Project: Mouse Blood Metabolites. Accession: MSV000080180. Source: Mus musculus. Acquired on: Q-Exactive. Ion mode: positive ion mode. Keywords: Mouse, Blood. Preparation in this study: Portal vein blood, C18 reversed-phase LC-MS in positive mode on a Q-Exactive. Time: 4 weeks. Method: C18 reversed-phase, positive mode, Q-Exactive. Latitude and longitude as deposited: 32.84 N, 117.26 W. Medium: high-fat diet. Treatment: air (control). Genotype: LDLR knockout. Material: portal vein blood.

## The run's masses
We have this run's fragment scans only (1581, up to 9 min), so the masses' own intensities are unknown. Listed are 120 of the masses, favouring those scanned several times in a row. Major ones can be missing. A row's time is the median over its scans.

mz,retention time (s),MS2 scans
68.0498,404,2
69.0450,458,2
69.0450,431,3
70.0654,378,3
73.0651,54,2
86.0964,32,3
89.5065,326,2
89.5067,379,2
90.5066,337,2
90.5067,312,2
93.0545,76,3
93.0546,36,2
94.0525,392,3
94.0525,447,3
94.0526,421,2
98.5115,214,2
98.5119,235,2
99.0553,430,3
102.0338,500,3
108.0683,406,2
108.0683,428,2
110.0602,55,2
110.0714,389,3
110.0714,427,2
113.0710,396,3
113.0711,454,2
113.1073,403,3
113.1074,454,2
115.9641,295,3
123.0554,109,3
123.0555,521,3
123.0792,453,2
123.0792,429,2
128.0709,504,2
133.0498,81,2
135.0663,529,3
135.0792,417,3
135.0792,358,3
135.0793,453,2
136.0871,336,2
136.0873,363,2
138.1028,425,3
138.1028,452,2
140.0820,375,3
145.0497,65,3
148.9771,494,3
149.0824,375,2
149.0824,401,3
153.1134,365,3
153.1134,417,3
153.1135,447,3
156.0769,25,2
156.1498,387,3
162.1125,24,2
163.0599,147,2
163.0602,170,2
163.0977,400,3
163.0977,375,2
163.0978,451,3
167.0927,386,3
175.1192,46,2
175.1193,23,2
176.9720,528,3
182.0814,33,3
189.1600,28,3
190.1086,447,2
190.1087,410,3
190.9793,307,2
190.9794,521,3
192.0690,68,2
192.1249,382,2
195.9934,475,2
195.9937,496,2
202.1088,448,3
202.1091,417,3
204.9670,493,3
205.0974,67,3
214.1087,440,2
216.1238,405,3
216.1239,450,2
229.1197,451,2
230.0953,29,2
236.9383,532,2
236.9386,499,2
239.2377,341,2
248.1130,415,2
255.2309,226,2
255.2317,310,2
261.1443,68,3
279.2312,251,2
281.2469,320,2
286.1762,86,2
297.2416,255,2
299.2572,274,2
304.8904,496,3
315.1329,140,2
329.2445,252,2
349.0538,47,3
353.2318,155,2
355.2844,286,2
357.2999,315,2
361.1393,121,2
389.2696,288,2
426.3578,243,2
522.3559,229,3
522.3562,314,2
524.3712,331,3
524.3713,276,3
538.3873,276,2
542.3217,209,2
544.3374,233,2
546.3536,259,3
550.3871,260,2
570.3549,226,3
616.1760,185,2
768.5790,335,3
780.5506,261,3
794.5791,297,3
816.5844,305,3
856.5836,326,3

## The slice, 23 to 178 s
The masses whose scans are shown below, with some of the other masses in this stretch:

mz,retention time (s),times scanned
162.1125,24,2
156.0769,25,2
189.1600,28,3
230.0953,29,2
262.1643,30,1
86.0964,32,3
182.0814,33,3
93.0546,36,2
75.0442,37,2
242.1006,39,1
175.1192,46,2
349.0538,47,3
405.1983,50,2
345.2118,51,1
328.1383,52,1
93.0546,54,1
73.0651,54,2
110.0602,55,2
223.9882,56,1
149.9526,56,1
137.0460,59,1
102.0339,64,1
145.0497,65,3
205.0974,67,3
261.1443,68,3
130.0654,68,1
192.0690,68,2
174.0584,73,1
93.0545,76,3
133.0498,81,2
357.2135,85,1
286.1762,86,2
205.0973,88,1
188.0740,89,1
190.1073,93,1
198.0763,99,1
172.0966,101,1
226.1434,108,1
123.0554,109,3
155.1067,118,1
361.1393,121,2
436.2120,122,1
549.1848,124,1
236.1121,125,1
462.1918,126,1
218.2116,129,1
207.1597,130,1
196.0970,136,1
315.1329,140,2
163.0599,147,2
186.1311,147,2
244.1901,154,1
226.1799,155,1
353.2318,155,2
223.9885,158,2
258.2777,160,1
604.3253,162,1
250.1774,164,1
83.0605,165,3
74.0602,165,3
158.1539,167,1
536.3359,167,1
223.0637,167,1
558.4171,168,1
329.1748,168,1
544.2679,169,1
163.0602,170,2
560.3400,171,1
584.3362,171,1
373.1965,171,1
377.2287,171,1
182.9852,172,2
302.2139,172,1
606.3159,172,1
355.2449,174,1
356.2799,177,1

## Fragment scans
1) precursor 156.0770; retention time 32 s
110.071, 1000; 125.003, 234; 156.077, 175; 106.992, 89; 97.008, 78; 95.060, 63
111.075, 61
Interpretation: [M+H]+ of C6H9N3O2, probably histidine, NC(Cc1c[nH]cn1)C(=O)O. (p = 0.75). Class: Carboxylic acids and derivatives.
Candidates for C6H9N3O2 [M+H]+, with the chance of each: histidine, NC(Cc1c[nH]cn1)C(=O)O (0.75); not listed (0.25)
Fragment ions: 156.077 C6H10N3O2+ precursor; 110.071 C5H8N3+ histidine immonium; 95.060 C5H7N2+ loss of CH3NO2

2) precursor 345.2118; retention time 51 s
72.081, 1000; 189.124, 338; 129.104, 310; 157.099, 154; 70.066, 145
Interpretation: By mass alone: 72.081 C4H10N+, 70.066 C4H8N+. Formula: undetermined. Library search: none.

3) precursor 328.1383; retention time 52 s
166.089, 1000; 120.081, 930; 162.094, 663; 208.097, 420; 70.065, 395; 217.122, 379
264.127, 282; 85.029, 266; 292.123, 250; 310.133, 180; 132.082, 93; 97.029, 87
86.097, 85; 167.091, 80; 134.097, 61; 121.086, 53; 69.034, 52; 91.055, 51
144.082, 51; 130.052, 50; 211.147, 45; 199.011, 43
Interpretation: C15H22NO7+; most likely C15H21NO7 as [M+H]+. No structure assigned. (p = 0.95).
Candidates for C15H21NO7 [M+H]+, with the chance of each: O=C(O)C(Cc1ccccc1)NC1OC(CO)C(O)C(O)C1O (in silico) (0.18); O=CC(NC(Cc1ccccc1)C(=O)O)C(O)C(O)C(O)CO (0.07); not listed (0.75)
Fragment ions: 217.122 C14H17O2+; 208.097 C11H14NO3+; 134.097 C9H12N+; 132.082 C9H10N+; 120.081 C8H10N+; 97.029 C5H5O2+; 91.055 C7H7+; 86.097 C5H12N+; 85.029 C4H5O2+; 70.065 C4H8N+; 69.034 C4H5O+

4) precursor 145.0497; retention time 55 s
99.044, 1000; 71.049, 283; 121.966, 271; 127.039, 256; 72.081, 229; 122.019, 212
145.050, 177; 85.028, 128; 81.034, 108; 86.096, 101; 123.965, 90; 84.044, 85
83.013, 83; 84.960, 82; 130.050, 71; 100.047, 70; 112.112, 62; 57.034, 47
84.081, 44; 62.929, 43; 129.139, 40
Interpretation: Precursor loses H2O to 127.039, CH2O2 to 99.044, C2H4O2 to 85.028, C2H2O3 to 71.049. By mass alone: 85.028 C4H5O2+, 84.044 C4H6NO+, 83.013 C4H3O2+. Formula: undetermined. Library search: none.

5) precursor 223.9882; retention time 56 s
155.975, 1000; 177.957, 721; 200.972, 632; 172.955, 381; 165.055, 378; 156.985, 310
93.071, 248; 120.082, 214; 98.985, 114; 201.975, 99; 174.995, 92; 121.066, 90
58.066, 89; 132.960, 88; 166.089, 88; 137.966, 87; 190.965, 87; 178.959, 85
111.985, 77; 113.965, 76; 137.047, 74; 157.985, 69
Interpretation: Likely inorganic or metal-containing ion. (p = 0.80)

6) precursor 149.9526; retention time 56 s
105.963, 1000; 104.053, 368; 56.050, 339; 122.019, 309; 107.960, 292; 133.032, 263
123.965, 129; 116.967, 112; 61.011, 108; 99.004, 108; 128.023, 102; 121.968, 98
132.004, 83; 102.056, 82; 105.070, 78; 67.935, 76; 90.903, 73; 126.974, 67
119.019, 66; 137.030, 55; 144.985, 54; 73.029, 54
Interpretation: Likely inorganic or metal-containing ion. A better scan would help confirm this. (p = 0.78)

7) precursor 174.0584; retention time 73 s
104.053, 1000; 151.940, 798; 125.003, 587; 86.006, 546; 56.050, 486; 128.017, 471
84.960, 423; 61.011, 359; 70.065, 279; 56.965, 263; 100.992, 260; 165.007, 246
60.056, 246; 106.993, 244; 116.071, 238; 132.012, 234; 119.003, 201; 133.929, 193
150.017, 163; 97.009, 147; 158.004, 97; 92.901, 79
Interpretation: Tentatively N-acetyl-dl-methionine, CSCCC(NC(C)=O)C(=O)O (C7H13NO3S, [M+H-H2O]+). (p = 0.53).
Candidates, with the chance of each: N-acetyl-dl-methionine, CSCCC(NC(C)=O)C(=O)O as [M+H-H2O]+ (0.53); 2-methyl-4-(2-methylsulfanylethyl)-4H-1,3-oxazol-5-one, CSCCC1N=C(C)OC1=O as [M+H]+ (0.06); not listed (0.41)
Fragment ions: 132.012 C4H6NO2S+ loss of C3H6; 128.017 C5H6NOS+ loss of C2H6O; 116.071 C5H10NO2+ loss of C2H2S; 104.053 C4H10NS+ loss of C3H2O2; 86.006 C3H4NS+ loss of C4H8O2; 70.065 C4H8N+; 61.011 C2H5S+; 56.050 C3H6N+

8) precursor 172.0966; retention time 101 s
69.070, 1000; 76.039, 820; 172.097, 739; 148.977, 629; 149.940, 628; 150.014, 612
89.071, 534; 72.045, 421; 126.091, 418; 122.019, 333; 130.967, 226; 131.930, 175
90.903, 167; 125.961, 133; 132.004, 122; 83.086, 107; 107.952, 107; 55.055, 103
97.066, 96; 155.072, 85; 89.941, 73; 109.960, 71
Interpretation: Ion formula probably C8H14NO3+.

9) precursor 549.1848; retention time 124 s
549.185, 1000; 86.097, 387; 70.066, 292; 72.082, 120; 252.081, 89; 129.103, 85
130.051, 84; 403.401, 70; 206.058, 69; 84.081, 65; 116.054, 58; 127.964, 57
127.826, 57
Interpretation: By mass alone: 129.103 C6H13N2O+, 86.097 C5H12N+, 84.081 C5H10N+, 72.082 C4H10N+, 70.066 C4H8N+. Candidate ion formulas, none certain: C27H30N2NaO9+, score 0.20. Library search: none.

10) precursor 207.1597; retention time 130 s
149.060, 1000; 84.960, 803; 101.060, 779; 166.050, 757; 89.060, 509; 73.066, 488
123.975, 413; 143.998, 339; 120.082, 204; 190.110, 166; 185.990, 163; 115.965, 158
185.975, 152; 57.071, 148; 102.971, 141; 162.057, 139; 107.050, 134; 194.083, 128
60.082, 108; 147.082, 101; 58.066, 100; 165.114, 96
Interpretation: By mass alone: 120.082 C8H10N+, 89.060 C4H9O2+, 73.066 C4H9O+, 60.082 C3H10N+, 58.066 C3H8N+, 57.071 C4H9+. Formula: undetermined. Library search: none.

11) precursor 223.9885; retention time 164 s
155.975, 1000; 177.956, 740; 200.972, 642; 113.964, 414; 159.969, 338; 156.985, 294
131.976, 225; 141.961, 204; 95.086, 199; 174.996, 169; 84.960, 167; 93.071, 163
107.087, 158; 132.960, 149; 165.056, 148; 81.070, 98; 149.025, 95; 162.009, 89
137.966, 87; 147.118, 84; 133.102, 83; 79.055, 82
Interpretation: Likely inorganic or metal-containing ion. (p = 0.80)

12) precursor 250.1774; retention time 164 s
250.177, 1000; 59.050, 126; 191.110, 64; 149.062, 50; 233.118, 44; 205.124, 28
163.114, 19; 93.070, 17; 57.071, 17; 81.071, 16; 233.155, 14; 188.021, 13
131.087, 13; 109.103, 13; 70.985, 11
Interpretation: Composition C13H25NNaO2+; not identified further. This ion alone may not settle the call.

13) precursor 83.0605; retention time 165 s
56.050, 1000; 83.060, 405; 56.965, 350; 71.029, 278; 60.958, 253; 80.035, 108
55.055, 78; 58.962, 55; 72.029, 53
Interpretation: Tentatively Fomepizole, Cc1cn[nH]c1 (C4H6N2, [M+H]+). (p = 0.51).
Candidates for C4H6N2 [M+H]+, with the chance of each: Fomepizole, Cc1cn[nH]c1 (0.51); 4-methylimidazole, Cc1cnc[nH]1 (0.07); not listed (0.42)
Fragment ions: 83.060 C4H7N2+ precursor; 56.050 C3H6N+ loss of HCN

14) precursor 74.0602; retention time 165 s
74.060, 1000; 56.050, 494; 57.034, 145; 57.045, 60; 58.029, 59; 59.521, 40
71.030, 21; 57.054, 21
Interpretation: C3H8NO+; most likely C3H7NO as [M+H]+. No structure assigned. (p = 0.96).
Candidates for C3H7NO [M+H]+, with the chance of each: Aminoacetone, CC(=O)CN (0.42); Acetone oxime, CC(C)=NO (0.06); N-Methylacetamide, CNC(C)=O (0.03); 3-Aminopropanal, NCCC=O (0.03); not listed (0.46)
Fragment ions: 74.060 C3H8NO+ precursor; 58.029 C2H4NO+ loss of CH4; 57.034 C3H5O+ loss of NH3; 56.050 C3H6N+ loss of H2O

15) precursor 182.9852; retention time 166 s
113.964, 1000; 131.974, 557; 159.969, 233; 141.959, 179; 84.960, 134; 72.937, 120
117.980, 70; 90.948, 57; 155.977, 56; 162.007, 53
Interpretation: Likely inorganic or metal-containing ion. (p = 0.80)

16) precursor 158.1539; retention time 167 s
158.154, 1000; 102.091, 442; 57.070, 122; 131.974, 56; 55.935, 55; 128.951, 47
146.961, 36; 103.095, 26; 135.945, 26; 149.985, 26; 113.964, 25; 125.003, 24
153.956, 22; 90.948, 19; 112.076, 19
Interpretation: C9H20NO+; most likely C9H19NO as [M+H]+. No structure assigned. (p = 0.87).
Candidates for C9H19NO [M+H]+, with the chance of each: 3-methyl-N-(2-methylpropyl)butanamide, CC(C)CNC(=O)CC(C)C (0.06); N-(2-methylpropyl)pentanamide, CCCCC(=O)NCC(C)C (0.06); N,N-dibutylformamide, CCCCN(C=O)CCCC (0.05); not listed (0.83)
Fragment ions: 158.154 C9H20NO+ precursor; 102.091 C5H12NO+ loss of C4H8; 57.070 C4H9+

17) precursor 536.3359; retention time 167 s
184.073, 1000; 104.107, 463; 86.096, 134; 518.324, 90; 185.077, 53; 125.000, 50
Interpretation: Tentatively the lipid LPC 18:2;O (C26H50NO8P, [M+H]+). (p = 0.95).
Fragment ions: 518.324 C26H49NO7P+ loss of H2O; 184.073 C5H15NO4P+; 125.000 C2H6O4P+; 104.107 C5H14NO+; 86.096 C5H12N+

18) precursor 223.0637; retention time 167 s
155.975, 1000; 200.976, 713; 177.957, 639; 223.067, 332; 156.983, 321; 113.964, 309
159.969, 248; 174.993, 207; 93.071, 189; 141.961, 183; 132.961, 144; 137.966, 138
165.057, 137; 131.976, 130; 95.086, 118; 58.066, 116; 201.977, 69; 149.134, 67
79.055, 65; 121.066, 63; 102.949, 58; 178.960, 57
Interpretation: Likely inorganic or metal-containing ion. A better scan would help confirm this. (p = 0.78)

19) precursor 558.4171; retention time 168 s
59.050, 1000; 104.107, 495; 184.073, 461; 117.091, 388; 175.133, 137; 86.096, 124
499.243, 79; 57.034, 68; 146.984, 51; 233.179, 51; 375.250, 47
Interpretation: By mass alone: 104.107 C5H14NO+, 86.096 C5H12N+, 59.050 C3H7O+, 57.034 C3H5O+. Candidate ion formulas, none certain: C34H56NO5+, score 0.27. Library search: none.

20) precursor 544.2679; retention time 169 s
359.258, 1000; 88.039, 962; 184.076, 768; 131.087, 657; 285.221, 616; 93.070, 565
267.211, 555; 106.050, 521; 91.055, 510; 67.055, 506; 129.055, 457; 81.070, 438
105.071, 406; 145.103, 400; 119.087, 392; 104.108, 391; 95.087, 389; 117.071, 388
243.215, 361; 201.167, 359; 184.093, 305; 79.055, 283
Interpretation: Likely the lipid LPS 20:5 (C26H42NO9P, [M+H]+). (p = 0.85).
Fragment ions: 359.258 C23H35O3+; 285.221 C20H29O+; 267.211 C20H27+; 184.076 C12H10NO+; 129.055 C6H9O3+; 106.050 C3H8NO3+; 105.071 C8H9+; 104.108 C5H14NO+; 95.087 C7H11+; 93.070 C7H9+; 91.055 C7H7+; 88.039 C3H6NO2+; 81.070 C6H9+; 79.055 C6H7+; 67.055 C5H7+

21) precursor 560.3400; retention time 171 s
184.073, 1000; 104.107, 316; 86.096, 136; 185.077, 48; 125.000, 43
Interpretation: By mass alone: 104.107 C5H14NO+, 86.096 C5H12N+. Candidate ion formulas, none certain: C26H51NNaO10+, score 0.11. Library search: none.

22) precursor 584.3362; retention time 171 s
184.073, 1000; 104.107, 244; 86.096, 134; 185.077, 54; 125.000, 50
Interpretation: Tentatively the lipid LPC 22:6;O (C30H50NO8P, [M+H]+). (p = 0.58).
Fragment ions: 184.073 C5H15NO4P+; 125.000 C2H6O4P+; 104.107 C5H14NO+; 86.096 C5H12N+

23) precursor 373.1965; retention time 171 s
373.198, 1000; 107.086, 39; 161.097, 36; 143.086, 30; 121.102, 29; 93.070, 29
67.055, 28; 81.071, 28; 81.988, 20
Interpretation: C20H30NaO5+; most likely C20H30O5 as [M+Na]+. No structure assigned. A better scan would help confirm this. (p = 0.74).
Candidates for C20H30O5 [M+Na]+, with the chance of each: Andrographolide, C=C1CCC2C(C)(CO)C(O)CCC2(C)C1CC=C1C(=O)OCC1O (0.06); C=C1CCC2C(C)(CO)C(O)CCC2(C)C1CC(O)C1=CCOC1=O (0.03); 14-deoxy-11-hydroxyandrographolide, C=C1CCC2C(C)(CO)C(O)CCC2(C)C1C(O)CC1=CCOC1=O (0.03); not listed (0.88)
Fragment ions: 373.198 C20H30NaO5+ precursor; 161.097 C11H13O+; 143.086 C11H11+; 121.102 C9H13+; 107.086 C8H11+; 93.070 C7H9+; 81.071 C6H9+; 67.055 C5H7+

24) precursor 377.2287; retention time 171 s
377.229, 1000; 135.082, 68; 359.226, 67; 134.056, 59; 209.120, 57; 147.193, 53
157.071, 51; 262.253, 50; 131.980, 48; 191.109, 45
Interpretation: Ion formula probably C20H34NaO5+.

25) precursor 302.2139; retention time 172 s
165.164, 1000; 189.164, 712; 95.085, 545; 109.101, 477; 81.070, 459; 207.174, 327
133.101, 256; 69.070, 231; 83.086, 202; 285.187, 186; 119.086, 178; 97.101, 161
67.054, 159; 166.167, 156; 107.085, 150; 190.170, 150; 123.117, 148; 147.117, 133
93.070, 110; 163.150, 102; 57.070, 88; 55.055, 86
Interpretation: Ion formula probably C16H32NO2S+. (p = 0.81).
Fragment ions: 285.187 C16H29O2S+ loss of NH3; 207.174 C14H23O+; 189.164 C14H21+; 165.164 C12H21+; 147.117 C11H15+; 133.101 C10H13+; 123.117 C9H15+; 119.086 C9H11+; 109.101 C8H13+; 107.085 C8H11+; 97.101 C7H13+; 95.085 C7H11+; 93.070 C7H9+; 83.086 C6H11+; 81.070 C6H9+; 69.070 C5H9+; 67.054 C5H7+; 57.070 C4H9+; 55.055 C4H7+

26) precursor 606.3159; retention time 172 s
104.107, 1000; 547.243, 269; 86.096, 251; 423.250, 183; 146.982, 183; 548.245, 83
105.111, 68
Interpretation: Appears at about the same time as scan 22, and together they fit one molecule, C30H50NO8P, as [M+H]+ there and [M+Na]+ here. Tentatively the lipid LPC 22:6;O (C30H50NO8P, [M+Na]+). (p = 0.58).
Fragment ions: 547.243 C27H41NaO8P+ loss of C3H9N; 146.982 C2H5NaO4P+; 104.107 C5H14NO+; 86.096 C5H12N+

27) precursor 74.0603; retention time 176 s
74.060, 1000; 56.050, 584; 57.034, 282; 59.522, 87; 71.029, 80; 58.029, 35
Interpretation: C3H8NO+; most likely C3H7NO as [M+H]+. No structure assigned. (p = 0.98).
Candidates for C3H7NO [M+H]+, with the chance of each: Aminoacetone, CC(=O)CN (0.39); Propanamide, CCC(N)=O (0.04); 3-Aminopropanal, NCCC=O (0.03); not listed (0.54)
Fragment ions: 74.060 C3H8NO+ precursor; 58.029 C2H4NO+ loss of CH4; 57.034 C3H5O+ loss of NH3; 56.050 C3H6N+ loss of H2O

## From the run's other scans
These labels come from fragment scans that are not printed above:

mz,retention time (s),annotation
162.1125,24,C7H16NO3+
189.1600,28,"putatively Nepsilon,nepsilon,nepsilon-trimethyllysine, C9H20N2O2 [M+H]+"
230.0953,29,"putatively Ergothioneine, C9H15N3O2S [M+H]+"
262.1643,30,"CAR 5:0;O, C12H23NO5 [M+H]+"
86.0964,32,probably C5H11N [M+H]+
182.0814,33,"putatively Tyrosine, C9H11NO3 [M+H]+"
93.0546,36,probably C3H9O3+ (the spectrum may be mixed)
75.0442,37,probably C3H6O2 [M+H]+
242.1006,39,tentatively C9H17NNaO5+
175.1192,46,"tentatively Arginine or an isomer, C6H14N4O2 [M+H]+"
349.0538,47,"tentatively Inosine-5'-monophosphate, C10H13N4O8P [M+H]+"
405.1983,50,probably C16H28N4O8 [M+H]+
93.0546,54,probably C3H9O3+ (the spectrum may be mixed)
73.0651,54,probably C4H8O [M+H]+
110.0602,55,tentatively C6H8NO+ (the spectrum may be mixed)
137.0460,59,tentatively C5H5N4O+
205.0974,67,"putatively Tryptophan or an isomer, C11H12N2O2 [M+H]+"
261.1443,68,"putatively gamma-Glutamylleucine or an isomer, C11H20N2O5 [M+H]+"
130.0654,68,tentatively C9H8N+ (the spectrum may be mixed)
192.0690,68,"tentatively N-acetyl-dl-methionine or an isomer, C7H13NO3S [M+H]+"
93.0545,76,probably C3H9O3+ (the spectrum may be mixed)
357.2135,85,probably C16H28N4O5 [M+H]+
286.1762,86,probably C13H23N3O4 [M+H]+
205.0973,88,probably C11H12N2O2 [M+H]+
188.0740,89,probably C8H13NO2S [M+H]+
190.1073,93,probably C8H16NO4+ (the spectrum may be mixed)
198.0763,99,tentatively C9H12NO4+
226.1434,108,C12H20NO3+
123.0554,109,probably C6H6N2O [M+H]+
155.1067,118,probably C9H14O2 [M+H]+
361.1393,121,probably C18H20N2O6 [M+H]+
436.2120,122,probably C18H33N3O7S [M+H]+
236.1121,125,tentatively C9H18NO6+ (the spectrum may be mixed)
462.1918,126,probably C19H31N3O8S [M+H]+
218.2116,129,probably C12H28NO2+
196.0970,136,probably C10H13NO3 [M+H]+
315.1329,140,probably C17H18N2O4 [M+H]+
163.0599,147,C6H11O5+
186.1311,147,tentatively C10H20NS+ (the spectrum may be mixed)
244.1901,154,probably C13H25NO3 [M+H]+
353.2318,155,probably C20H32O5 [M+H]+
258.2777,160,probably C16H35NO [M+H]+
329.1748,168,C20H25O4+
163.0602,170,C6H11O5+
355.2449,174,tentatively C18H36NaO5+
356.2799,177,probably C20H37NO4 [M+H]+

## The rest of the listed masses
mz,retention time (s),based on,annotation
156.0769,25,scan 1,"likely histidine, C6H9N3O2 [M+H]+"
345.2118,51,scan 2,unknown
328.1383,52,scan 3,probably C15H21NO7 [M+H]+
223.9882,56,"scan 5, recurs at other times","probably an inorganic or metal-containing ion (perhaps background, or a peak's tail)"
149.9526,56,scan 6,probably an inorganic or metal-containing ion
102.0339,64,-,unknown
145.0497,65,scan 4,unknown
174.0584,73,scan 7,"tentatively N-acetyl-dl-methionine, C7H13NO3S [M+H-H2O]+"
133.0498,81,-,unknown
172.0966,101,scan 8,tentatively C8H14NO3+
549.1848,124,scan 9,unknown
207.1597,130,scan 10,unknown
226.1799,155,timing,probably [M+H-H2O]+ of the molecule that gives 244.1901 (C13H25NO3)
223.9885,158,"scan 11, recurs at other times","probably an inorganic or metal-containing ion (perhaps background, or a peak's tail)"
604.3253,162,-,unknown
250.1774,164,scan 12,probably C13H25NNaO2+
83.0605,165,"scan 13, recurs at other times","tentatively Fomepizole, C4H6N2 [M+H]+ (perhaps background, or a peak's tail)"
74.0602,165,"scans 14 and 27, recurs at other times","probably C3H7NO [M+H]+ (perhaps background, or a peak's tail)"
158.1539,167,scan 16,probably C9H19NO [M+H]+
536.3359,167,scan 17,"tentatively LPC 18:2;O, C26H50NO8P [M+H]+"
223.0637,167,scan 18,probably an inorganic or metal-containing ion
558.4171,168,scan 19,unknown
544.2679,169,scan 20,"likely LPS 20:5, C26H42NO9P [M+H]+"
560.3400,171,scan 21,unknown
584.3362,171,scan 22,"tentatively LPC 22:6;O, C30H50NO8P [M+H]+"
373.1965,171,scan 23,probably C20H30O5 [M+Na]+
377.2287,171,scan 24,tentatively C20H34NaO5+
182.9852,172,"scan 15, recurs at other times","probably an inorganic or metal-containing ion (perhaps background, or a peak's tail)"
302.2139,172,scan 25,tentatively C16H32NO2S+
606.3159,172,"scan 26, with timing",probably [M+Na]+ of the molecule that gives 584.3362 (tentatively LPC 22:6;O)

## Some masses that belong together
- At 154 s, 2 masses probably come from one molecule, C13H25NO3: 244.1901 [M+H]+ and 226.1799 [M+H-H2O]+.
- At 171 s, 2 masses probably come from one molecule, tentatively LPC 22:6;O (C30H50NO8P): 584.3362 [M+H]+ and 606.3159 [M+Na]+.